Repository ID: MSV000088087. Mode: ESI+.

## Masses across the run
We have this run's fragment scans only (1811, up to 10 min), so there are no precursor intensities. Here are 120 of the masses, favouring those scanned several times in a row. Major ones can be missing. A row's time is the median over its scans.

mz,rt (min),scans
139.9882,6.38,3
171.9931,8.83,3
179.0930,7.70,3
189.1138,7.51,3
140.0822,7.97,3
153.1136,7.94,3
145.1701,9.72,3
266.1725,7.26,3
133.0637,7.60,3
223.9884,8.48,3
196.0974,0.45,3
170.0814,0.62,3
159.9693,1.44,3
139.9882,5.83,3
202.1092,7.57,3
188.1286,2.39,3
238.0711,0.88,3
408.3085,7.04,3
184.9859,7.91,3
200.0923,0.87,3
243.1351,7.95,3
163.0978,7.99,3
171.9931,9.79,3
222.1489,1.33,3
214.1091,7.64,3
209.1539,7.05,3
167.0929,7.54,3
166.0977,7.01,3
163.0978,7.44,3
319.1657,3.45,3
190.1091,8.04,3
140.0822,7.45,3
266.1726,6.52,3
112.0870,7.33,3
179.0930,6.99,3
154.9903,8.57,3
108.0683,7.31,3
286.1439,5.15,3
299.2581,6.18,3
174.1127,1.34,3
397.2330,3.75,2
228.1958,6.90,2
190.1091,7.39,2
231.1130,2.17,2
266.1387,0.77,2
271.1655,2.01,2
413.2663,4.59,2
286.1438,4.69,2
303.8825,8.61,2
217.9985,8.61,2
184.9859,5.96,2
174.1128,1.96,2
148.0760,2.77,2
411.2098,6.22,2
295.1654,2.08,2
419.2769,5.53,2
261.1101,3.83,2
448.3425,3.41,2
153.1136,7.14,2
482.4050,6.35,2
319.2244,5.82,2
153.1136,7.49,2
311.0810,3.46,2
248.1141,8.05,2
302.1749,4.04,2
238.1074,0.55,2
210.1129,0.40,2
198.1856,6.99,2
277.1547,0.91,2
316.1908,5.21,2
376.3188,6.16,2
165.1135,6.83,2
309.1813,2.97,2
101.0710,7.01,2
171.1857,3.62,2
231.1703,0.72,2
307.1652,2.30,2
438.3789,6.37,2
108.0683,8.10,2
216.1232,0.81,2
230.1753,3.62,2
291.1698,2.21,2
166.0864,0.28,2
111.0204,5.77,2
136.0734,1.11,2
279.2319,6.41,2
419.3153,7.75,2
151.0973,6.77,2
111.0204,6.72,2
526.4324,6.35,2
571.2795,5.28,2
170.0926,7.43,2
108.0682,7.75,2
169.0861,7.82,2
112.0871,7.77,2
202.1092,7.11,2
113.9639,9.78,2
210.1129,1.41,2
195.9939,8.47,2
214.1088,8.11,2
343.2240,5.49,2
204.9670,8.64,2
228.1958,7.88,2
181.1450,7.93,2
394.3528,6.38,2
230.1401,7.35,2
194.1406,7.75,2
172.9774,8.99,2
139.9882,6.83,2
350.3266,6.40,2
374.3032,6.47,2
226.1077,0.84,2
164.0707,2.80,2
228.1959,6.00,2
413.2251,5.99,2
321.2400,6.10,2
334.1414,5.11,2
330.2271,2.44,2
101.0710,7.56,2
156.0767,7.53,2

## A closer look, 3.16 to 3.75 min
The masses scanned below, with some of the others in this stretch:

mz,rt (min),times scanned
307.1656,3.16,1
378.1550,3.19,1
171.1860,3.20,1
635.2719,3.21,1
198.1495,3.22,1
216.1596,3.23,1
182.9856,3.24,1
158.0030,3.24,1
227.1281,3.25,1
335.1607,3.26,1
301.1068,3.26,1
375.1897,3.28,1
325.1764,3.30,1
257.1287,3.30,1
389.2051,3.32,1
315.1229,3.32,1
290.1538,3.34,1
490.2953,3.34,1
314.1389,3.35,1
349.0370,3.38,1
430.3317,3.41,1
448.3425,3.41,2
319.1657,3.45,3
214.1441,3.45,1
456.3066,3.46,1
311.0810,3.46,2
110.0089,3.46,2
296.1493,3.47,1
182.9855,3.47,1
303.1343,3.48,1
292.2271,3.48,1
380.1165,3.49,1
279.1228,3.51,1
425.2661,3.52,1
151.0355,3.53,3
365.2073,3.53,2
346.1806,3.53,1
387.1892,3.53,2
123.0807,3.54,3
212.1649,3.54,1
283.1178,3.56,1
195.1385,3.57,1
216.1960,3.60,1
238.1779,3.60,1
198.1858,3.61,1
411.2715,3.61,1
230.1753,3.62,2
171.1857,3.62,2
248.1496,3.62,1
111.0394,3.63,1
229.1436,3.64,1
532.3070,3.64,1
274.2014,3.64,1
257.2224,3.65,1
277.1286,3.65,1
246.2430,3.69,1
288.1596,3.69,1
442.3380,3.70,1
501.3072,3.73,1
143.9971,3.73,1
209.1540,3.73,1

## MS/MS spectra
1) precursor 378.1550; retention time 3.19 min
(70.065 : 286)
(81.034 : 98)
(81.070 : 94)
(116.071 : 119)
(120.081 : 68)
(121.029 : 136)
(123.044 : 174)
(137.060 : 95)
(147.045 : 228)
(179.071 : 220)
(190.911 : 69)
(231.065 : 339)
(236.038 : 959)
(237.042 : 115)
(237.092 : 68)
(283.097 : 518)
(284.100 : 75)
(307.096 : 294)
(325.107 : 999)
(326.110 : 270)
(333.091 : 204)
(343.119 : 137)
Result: The ion is C19H24NO7+. This scan alone may not settle the call.
Peak formulas, by exact mass: 343.119 C19H19O6+ | 325.107 C19H17O5+ | 283.097 C17H15O4+ | 237.092 C16H13O2+ | 231.065 C13H11O4+ | 179.071 C10H11O3+ | 147.045 C9H7O2+ | 137.060 C8H9O2+ | 123.044 C7H7O2+ | 121.029 C7H5O2+ | 81.070 C6H9+ | 81.034 C5H5O+

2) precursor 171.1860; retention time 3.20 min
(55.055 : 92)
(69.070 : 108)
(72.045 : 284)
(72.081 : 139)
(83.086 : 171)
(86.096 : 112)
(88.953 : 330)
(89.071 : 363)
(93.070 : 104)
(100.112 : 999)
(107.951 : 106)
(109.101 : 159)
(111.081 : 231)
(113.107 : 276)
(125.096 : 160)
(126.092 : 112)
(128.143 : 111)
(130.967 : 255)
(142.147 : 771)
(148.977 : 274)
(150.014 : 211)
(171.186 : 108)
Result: Likely formula C10H22N2 ([M+H]+, ion C10H23N2+).
Peak formulas, by exact mass: 171.186 C10H23N2+ precursor | 128.143 C8H18N+ | 113.107 C6H13N2+ | 100.112 C6H14N+ | 93.070 C7H9+ | 86.096 C5H12N+ | 83.086 C6H11+ | 72.081 C4H10N+ | 69.070 C5H9+ | 55.055 C4H7+

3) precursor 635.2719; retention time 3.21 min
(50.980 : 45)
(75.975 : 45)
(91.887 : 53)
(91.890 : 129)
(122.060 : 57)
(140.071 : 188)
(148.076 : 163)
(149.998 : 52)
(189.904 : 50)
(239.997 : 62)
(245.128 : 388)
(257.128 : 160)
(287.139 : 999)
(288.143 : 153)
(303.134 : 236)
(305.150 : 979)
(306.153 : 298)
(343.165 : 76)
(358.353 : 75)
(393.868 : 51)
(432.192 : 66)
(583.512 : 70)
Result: Likely formula C33H38N4O9 ([M+H]+, ion C33H39N4O9+).
Peak formulas, by exact mass: 432.192 C25H26N3O4+ | 343.165 C19H23N2O4+ | 305.150 C16H21N2O4+ | 303.134 C16H19N2O4+ | 287.139 C16H19N2O3+ | 257.128 C15H17N2O2+ | 245.128 C14H17N2O2+ | 148.076 C9H10NO+ | 140.071 C7H10NO2+ | 122.060 C7H8NO+

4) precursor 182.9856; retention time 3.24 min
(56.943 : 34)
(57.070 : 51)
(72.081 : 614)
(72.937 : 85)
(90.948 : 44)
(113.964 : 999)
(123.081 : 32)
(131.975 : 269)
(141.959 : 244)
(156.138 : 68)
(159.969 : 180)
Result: Likely iron adduct ion: FeC5H7N2O2+.

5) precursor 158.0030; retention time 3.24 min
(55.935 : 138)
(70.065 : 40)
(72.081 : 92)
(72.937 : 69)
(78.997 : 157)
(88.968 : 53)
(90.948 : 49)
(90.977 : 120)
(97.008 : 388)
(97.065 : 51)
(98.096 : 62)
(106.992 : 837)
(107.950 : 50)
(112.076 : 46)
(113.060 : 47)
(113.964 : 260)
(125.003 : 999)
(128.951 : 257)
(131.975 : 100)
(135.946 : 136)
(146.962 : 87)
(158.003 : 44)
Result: Unknown.

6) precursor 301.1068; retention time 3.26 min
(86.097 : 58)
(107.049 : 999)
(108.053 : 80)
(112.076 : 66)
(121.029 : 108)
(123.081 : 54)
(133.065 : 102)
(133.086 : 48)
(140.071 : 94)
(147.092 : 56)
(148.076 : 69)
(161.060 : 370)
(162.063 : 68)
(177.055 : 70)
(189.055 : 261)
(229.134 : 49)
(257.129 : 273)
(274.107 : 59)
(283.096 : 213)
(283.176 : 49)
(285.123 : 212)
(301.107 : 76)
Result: The ion is C17H17O5+.
Peak formulas, by exact mass: 301.107 C17H17O5+ precursor | 283.096 C17H15O4+ | 189.055 C11H9O3+ | 177.055 C10H9O3+ | 161.060 C10H9O2+ | 133.065 C9H9O+ | 123.081 C8H11O+ | 121.029 C7H5O2+ | 107.049 C7H7O+

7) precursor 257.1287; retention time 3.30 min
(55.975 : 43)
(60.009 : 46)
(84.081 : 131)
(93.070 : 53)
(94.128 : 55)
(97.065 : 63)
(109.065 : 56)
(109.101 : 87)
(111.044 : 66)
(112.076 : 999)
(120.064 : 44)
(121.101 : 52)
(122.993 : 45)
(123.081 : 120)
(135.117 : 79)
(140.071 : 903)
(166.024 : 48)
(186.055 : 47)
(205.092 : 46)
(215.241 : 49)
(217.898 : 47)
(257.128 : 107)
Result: The ion is C15H17N2O2+.
Peak formulas, by exact mass: 257.128 C15H17N2O2+ precursor | 186.055 C11H8NO2+ | 140.071 C7H10NO2+ | 123.081 C8H11O+ | 121.101 C9H13+ | 112.076 C6H10NO+ | 111.044 C6H7O2+ | 109.101 C8H13+ | 109.065 C7H9O+ | 97.065 C6H9O+ | 93.070 C7H9+ | 84.081 C5H10N+ | 60.009 CH2NO2+

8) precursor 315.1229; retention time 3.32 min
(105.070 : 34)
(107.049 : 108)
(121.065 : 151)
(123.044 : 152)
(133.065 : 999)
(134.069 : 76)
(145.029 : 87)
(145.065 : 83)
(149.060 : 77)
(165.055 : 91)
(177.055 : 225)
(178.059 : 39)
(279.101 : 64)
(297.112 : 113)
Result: The ion is C18H19O5+.
Peak formulas, by exact mass: 297.112 C18H17O4+ | 279.101 C18H15O3+ | 177.055 C10H9O3+ | 165.055 C9H9O3+ | 149.060 C9H9O2+ | 145.065 C10H9O+ | 145.029 C9H5O2+ | 133.065 C9H9O+ | 123.044 C7H7O2+ | 121.065 C8H9O+ | 107.049 C7H7O+

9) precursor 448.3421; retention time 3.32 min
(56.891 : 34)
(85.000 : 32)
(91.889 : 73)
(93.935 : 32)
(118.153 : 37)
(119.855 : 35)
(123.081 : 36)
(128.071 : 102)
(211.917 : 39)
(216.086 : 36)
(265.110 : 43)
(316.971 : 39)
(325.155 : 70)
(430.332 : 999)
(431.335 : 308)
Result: The ion is C27H46NO4+. This scan alone may not settle the call.
Peak formulas, by exact mass: 430.332 C27H44NO3+ | 128.071 C6H10NO2+

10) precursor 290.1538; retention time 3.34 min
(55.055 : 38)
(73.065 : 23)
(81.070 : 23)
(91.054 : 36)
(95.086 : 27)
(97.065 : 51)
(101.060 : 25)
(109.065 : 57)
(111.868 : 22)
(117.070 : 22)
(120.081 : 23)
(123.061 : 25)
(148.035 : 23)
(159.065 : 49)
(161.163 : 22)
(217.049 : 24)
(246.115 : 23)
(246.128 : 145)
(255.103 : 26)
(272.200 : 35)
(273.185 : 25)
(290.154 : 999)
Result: Tentative composition C20H20NO+. This scan alone may not settle the call.
Peak formulas, by exact mass: 290.154 C20H20NO+ precursor | 246.128 C18H16N+ | 120.081 C8H10N+ | 117.070 C9H9+ | 109.065 C7H9O+ | 97.065 C6H9O+ | 95.086 C7H11+ | 91.054 C7H7+ | 81.070 C6H9+ | 73.065 C4H9O+ | 55.055 C4H7+

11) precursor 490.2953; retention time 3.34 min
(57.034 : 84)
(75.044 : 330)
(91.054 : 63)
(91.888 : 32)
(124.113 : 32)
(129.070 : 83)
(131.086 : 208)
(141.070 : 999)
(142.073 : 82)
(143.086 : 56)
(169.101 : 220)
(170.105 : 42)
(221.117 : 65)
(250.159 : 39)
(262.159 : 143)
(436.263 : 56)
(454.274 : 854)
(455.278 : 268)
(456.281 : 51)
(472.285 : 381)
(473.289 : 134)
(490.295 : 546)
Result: Level 4: C31H40NO4+.
Peak formulas, by exact mass: 490.295 C31H40NO4+ precursor | 472.285 C31H38NO3+ | 454.274 C31H36NO2+ | 436.263 C31H34NO+ | 262.159 C19H20N+ | 221.117 C13H17O3+ | 169.101 C13H13+ | 143.086 C11H11+ | 141.070 C11H9+ | 131.086 C10H11+ | 129.070 C10H9+ | 91.054 C7H7+ | 75.044 C3H7O2+ | 57.034 C3H5O+

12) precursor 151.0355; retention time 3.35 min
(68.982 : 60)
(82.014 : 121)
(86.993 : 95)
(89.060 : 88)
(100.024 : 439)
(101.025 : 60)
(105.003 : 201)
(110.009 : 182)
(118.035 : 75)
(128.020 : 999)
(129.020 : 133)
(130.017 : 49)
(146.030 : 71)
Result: Likely magnesium adduct ion: MgC5H7N2O2+.

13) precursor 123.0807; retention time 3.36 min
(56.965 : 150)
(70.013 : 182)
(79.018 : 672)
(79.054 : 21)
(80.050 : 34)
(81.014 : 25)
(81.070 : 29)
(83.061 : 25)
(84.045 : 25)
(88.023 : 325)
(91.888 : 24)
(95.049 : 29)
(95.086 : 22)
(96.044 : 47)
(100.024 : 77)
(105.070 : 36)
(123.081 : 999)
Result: Likely formula C8H10O ([M+H]+, ion C8H11O+).

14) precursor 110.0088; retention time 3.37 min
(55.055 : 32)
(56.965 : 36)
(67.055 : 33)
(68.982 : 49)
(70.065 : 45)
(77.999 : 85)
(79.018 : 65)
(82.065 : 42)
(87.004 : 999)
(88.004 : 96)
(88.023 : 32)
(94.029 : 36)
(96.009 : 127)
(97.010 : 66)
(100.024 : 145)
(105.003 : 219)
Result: Likely magnesium adduct ion: MgC3H4NO2+.

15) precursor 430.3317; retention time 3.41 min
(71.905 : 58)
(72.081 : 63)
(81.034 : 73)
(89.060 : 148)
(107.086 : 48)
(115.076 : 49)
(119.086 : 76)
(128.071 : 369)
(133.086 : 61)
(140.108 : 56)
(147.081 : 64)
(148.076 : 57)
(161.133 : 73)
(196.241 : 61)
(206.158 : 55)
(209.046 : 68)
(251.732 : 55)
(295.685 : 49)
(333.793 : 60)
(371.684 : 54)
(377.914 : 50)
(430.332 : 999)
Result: The ion is C27H44NO3+.
Peak formulas, by exact mass: 430.332 C27H44NO3+ precursor | 161.133 C12H17+ | 148.076 C9H10NO+ | 147.081 C10H11O+ | 140.108 C8H14NO+ | 128.071 C6H10NO2+ | 119.086 C9H11+ | 115.076 C6H11O2+ | 107.086 C8H11+ | 81.034 C5H5O+ | 72.081 C4H10N+

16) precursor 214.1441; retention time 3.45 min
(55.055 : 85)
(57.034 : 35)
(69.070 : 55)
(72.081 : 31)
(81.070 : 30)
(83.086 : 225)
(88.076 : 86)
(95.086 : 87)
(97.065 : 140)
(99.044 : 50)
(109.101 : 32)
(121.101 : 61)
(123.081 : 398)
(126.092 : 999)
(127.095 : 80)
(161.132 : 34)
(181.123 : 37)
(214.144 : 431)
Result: The ion is C11H20NO3+.
Peak formulas, by exact mass: 214.144 C11H20NO3+ precursor | 126.092 C7H12NO+ | 123.081 C8H11O+ | 121.101 C9H13+ | 99.044 C5H7O2+ | 97.065 C6H9O+ | 95.086 C7H11+ | 88.076 C4H10NO+ | 83.086 C6H11+ | 69.070 C5H9+ | 55.055 C4H7+

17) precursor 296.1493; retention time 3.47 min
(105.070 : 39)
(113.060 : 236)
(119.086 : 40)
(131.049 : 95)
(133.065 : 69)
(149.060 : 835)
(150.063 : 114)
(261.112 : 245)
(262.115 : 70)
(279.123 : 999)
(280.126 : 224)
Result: Likely formula C15H18O5 ([M+NH4]+, ion C15H22NO5+).
Structure candidates for C15H18O5 [M+NH4]+, most likely first: CC(CC(=O)CC(C)c1ccc(C(=O)O)cc1)C(=O)O (in silico): 12% | not listed: 88%
Peak formulas, by exact mass: 279.123 C15H19O5+ | 261.112 C15H17O4+ | 149.060 C9H9O2+ | 133.065 C9H9O+ | 131.049 C9H7O+ | 113.060 C6H9O2+

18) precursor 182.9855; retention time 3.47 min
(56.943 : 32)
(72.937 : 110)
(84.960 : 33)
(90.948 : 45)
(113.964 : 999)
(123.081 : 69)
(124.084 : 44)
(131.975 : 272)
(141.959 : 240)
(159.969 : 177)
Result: Reads as inorganic or metal-containing ion.

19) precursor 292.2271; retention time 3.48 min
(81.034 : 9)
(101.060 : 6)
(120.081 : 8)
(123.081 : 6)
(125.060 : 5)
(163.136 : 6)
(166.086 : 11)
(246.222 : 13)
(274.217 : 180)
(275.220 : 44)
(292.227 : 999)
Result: Likely formula C18H29NO2 ([M+H]+, ion C18H30NO2+).
Peak formulas, by exact mass: 292.227 C18H30NO2+ precursor | 274.217 C18H28NO+ | 246.222 C17H28N+ | 166.086 C9H12NO2+ | 120.081 C8H10N+ | 81.034 C5H5O+

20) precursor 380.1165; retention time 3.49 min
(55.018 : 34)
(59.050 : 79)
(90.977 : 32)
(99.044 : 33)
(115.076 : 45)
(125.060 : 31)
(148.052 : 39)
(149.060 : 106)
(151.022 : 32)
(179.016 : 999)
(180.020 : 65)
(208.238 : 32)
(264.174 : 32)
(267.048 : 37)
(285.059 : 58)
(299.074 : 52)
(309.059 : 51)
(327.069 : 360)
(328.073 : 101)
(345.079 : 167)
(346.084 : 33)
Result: Likely formula C18H18O6S ([M+NH4]+, ion C18H22NO6S+). Class: Thioethers.
Structure candidates for C18H18O6S [M+NH4]+, most likely first: O=C(O)CCc1ccc(O)c(Sc2cc(CCC(=O)O)ccc2O)c1 (in silico): 11% | O=C(O)CCc1ccc(Sc2ccc(CCC(=O)O)cc2O)c(O)c1 (in silico): 3% | not listed: 86%
Peak formulas, by exact mass: 345.079 C18H17O5S+ | 327.069 C18H15O4S+ | 309.059 C18H13O3S+ | 299.074 C17H15O3S+ | 285.059 C16H13O3S+ | 179.016 C9H7O2S+ | 149.060 C9H9O2+ | 115.076 C6H11O2+ | 59.050 C3H7O+

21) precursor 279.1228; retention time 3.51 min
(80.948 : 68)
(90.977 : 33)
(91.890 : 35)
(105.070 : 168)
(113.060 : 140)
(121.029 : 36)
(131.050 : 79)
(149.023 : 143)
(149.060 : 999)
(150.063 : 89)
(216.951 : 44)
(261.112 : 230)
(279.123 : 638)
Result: Appears at about the same time as scan 17, and the two masses fit one molecule, C15H18O5, as [M+NH4]+ there and [M+H]+ here. That would make the ion C15H19O5+.
Peak formulas, by exact mass: 279.123 C15H19O5+ precursor | 261.112 C15H17O4+ | 149.060 C9H9O2+ | 149.023 C8H5O3+ | 131.050 C9H7O+ | 113.060 C6H9O2+ | 105.070 C8H9+

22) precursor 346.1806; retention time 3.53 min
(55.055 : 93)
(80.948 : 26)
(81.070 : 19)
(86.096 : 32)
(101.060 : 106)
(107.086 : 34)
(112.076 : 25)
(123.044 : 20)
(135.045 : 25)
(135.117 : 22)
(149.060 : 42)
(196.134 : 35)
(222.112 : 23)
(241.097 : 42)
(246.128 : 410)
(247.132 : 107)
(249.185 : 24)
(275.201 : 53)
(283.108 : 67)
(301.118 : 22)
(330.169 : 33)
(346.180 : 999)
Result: Tentative composition C23H24NO2+. Another ion of the same compound would help confirm this.
Peak formulas, by exact mass: 346.180 C23H24NO2+ precursor | 246.128 C18H16N+ | 196.134 C11H18NO2+ | 149.060 C9H9O2+ | 135.117 C10H15+ | 135.045 C8H7O2+ | 123.044 C7H7O2+ | 112.076 C6H10NO+ | 107.086 C8H11+ | 101.060 C5H9O2+ | 86.096 C5H12N+ | 81.070 C6H9+ | 55.055 C4H7+

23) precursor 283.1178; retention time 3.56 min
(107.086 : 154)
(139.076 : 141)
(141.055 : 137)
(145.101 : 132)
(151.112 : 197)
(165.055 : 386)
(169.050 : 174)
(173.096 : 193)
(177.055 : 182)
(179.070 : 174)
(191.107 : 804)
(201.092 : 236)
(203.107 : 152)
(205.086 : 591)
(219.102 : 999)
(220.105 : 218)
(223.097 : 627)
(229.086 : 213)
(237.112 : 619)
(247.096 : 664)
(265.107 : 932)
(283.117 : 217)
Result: Likely formula C14H18O6 ([M+H]+, ion C14H19O6+).
Peak formulas, by exact mass: 283.117 C14H19O6+ precursor | 265.107 C14H17O5+ | 247.096 C14H15O4+ | 237.112 C13H17O4+ | 229.086 C14H13O3+ | 223.097 C12H15O4+ | 219.102 C13H15O3+ | 205.086 C12H13O3+ | 203.107 C13H15O2+ | 201.092 C13H13O2+ | 191.107 C12H15O2+ | 179.070 C10H11O3+ | 177.055 C10H9O3+ | 173.096 C12H13O+ | 169.050 C8H9O4+ | 165.055 C9H9O3+ | 151.112 C10H15O+ | 145.101 C11H13+ | 141.055 C7H9O3+ | 139.076 C8H11O2+ | 107.086 C8H11+

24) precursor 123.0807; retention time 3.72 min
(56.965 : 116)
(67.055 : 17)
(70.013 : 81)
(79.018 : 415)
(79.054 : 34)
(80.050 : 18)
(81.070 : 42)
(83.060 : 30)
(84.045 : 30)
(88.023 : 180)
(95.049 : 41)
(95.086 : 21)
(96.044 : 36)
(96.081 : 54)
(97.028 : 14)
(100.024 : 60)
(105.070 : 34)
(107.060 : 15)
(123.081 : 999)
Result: Likely formula C8H10O ([M+H]+, ion C8H11O+).

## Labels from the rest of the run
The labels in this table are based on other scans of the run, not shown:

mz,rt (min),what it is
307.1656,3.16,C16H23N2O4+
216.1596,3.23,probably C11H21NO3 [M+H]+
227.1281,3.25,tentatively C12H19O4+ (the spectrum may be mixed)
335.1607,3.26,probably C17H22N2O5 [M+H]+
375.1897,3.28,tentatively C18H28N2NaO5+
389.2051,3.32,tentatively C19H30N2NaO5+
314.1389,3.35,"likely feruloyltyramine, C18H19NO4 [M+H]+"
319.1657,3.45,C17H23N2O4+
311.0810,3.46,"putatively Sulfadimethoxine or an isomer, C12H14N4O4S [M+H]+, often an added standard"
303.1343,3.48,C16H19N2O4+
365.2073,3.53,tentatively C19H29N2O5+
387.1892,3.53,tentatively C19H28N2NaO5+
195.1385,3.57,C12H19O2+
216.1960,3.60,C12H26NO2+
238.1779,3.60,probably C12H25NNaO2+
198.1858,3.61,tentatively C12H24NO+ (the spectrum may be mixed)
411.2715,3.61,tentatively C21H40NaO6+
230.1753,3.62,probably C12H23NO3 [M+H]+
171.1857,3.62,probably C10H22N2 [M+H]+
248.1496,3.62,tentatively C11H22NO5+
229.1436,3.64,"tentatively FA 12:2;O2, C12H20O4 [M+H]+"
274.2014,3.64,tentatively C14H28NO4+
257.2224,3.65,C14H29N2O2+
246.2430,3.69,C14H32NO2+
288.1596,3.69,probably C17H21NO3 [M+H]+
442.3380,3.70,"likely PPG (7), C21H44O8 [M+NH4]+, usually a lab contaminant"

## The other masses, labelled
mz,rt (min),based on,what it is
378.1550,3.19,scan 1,probably C19H24NO7+
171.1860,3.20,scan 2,probably C10H22N2 [M+H]+
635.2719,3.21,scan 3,probably C33H38N4O9 [M+H]+
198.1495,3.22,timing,probably [M+H-H2O]+ of the molecule that gives 216.1596 (C11H21NO3)
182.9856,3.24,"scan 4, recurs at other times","probably an iron adduct ion (perhaps background, or a peak's tail)"
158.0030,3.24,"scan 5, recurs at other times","no label (perhaps background, or a peak's tail)"
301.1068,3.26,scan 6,C17H17O5+
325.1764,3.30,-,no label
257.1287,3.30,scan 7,C15H17N2O2+
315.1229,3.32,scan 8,C18H19O5+
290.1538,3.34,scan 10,tentatively C20H20NO+
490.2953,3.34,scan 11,C31H40NO4+
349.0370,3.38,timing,"probably [M+K]+ of the molecule that gives 311.0810 (putatively Sulfadimethoxine or an isomer), often an added standard"
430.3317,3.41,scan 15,C27H44NO3+
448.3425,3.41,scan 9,probably C27H46NO4+
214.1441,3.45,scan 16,C11H20NO3+
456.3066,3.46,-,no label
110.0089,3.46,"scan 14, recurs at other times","probably a magnesium adduct ion (perhaps background, or a peak's tail)"
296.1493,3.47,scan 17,probably C15H18O5 [M+NH4]+
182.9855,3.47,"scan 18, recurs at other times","probably an inorganic or metal-containing ion (perhaps background, or a peak's tail)"
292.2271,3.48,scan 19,probably C18H29NO2 [M+H]+
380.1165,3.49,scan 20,probably C18H18O6S [M+NH4]+
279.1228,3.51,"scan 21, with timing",probably [M+H]+ of the molecule that gives 296.1493 (C15H18O5)
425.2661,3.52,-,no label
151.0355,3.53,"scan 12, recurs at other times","probably a magnesium adduct ion (perhaps background, or a peak's tail)"
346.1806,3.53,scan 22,tentatively C23H24NO2+
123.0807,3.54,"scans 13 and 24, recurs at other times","probably C8H10O [M+H]+ (perhaps background, or a peak's tail)"
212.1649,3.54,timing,probably [M+H-H2O]+ of the molecule that gives 230.1753 (C12H23NO3)
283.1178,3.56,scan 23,probably C14H18O6 [M+H]+
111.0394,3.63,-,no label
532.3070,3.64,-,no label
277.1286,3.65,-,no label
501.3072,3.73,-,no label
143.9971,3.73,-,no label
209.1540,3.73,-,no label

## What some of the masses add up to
- At 3.23 min, 2 masses probably come from one molecule, C11H21NO3: 216.1596 [M+H]+ and 198.1495 [M+H-H2O]+.
- At 3.46 min, 2 masses probably come from one molecule, putatively Sulfadimethoxine or an isomer (C12H14N4O4S), often an added standard: 311.0810 [M+H]+ and 349.0370 [M+K]+.
- At 3.47 min, 2 masses probably come from one molecule, C15H18O5: 296.1493 [M+NH4]+ and 279.1228 [M+H]+.
- At 3.62 min, 2 masses probably come from one molecule, C12H23NO3: 230.1753 [M+H]+ and 212.1649 [M+H-H2O]+.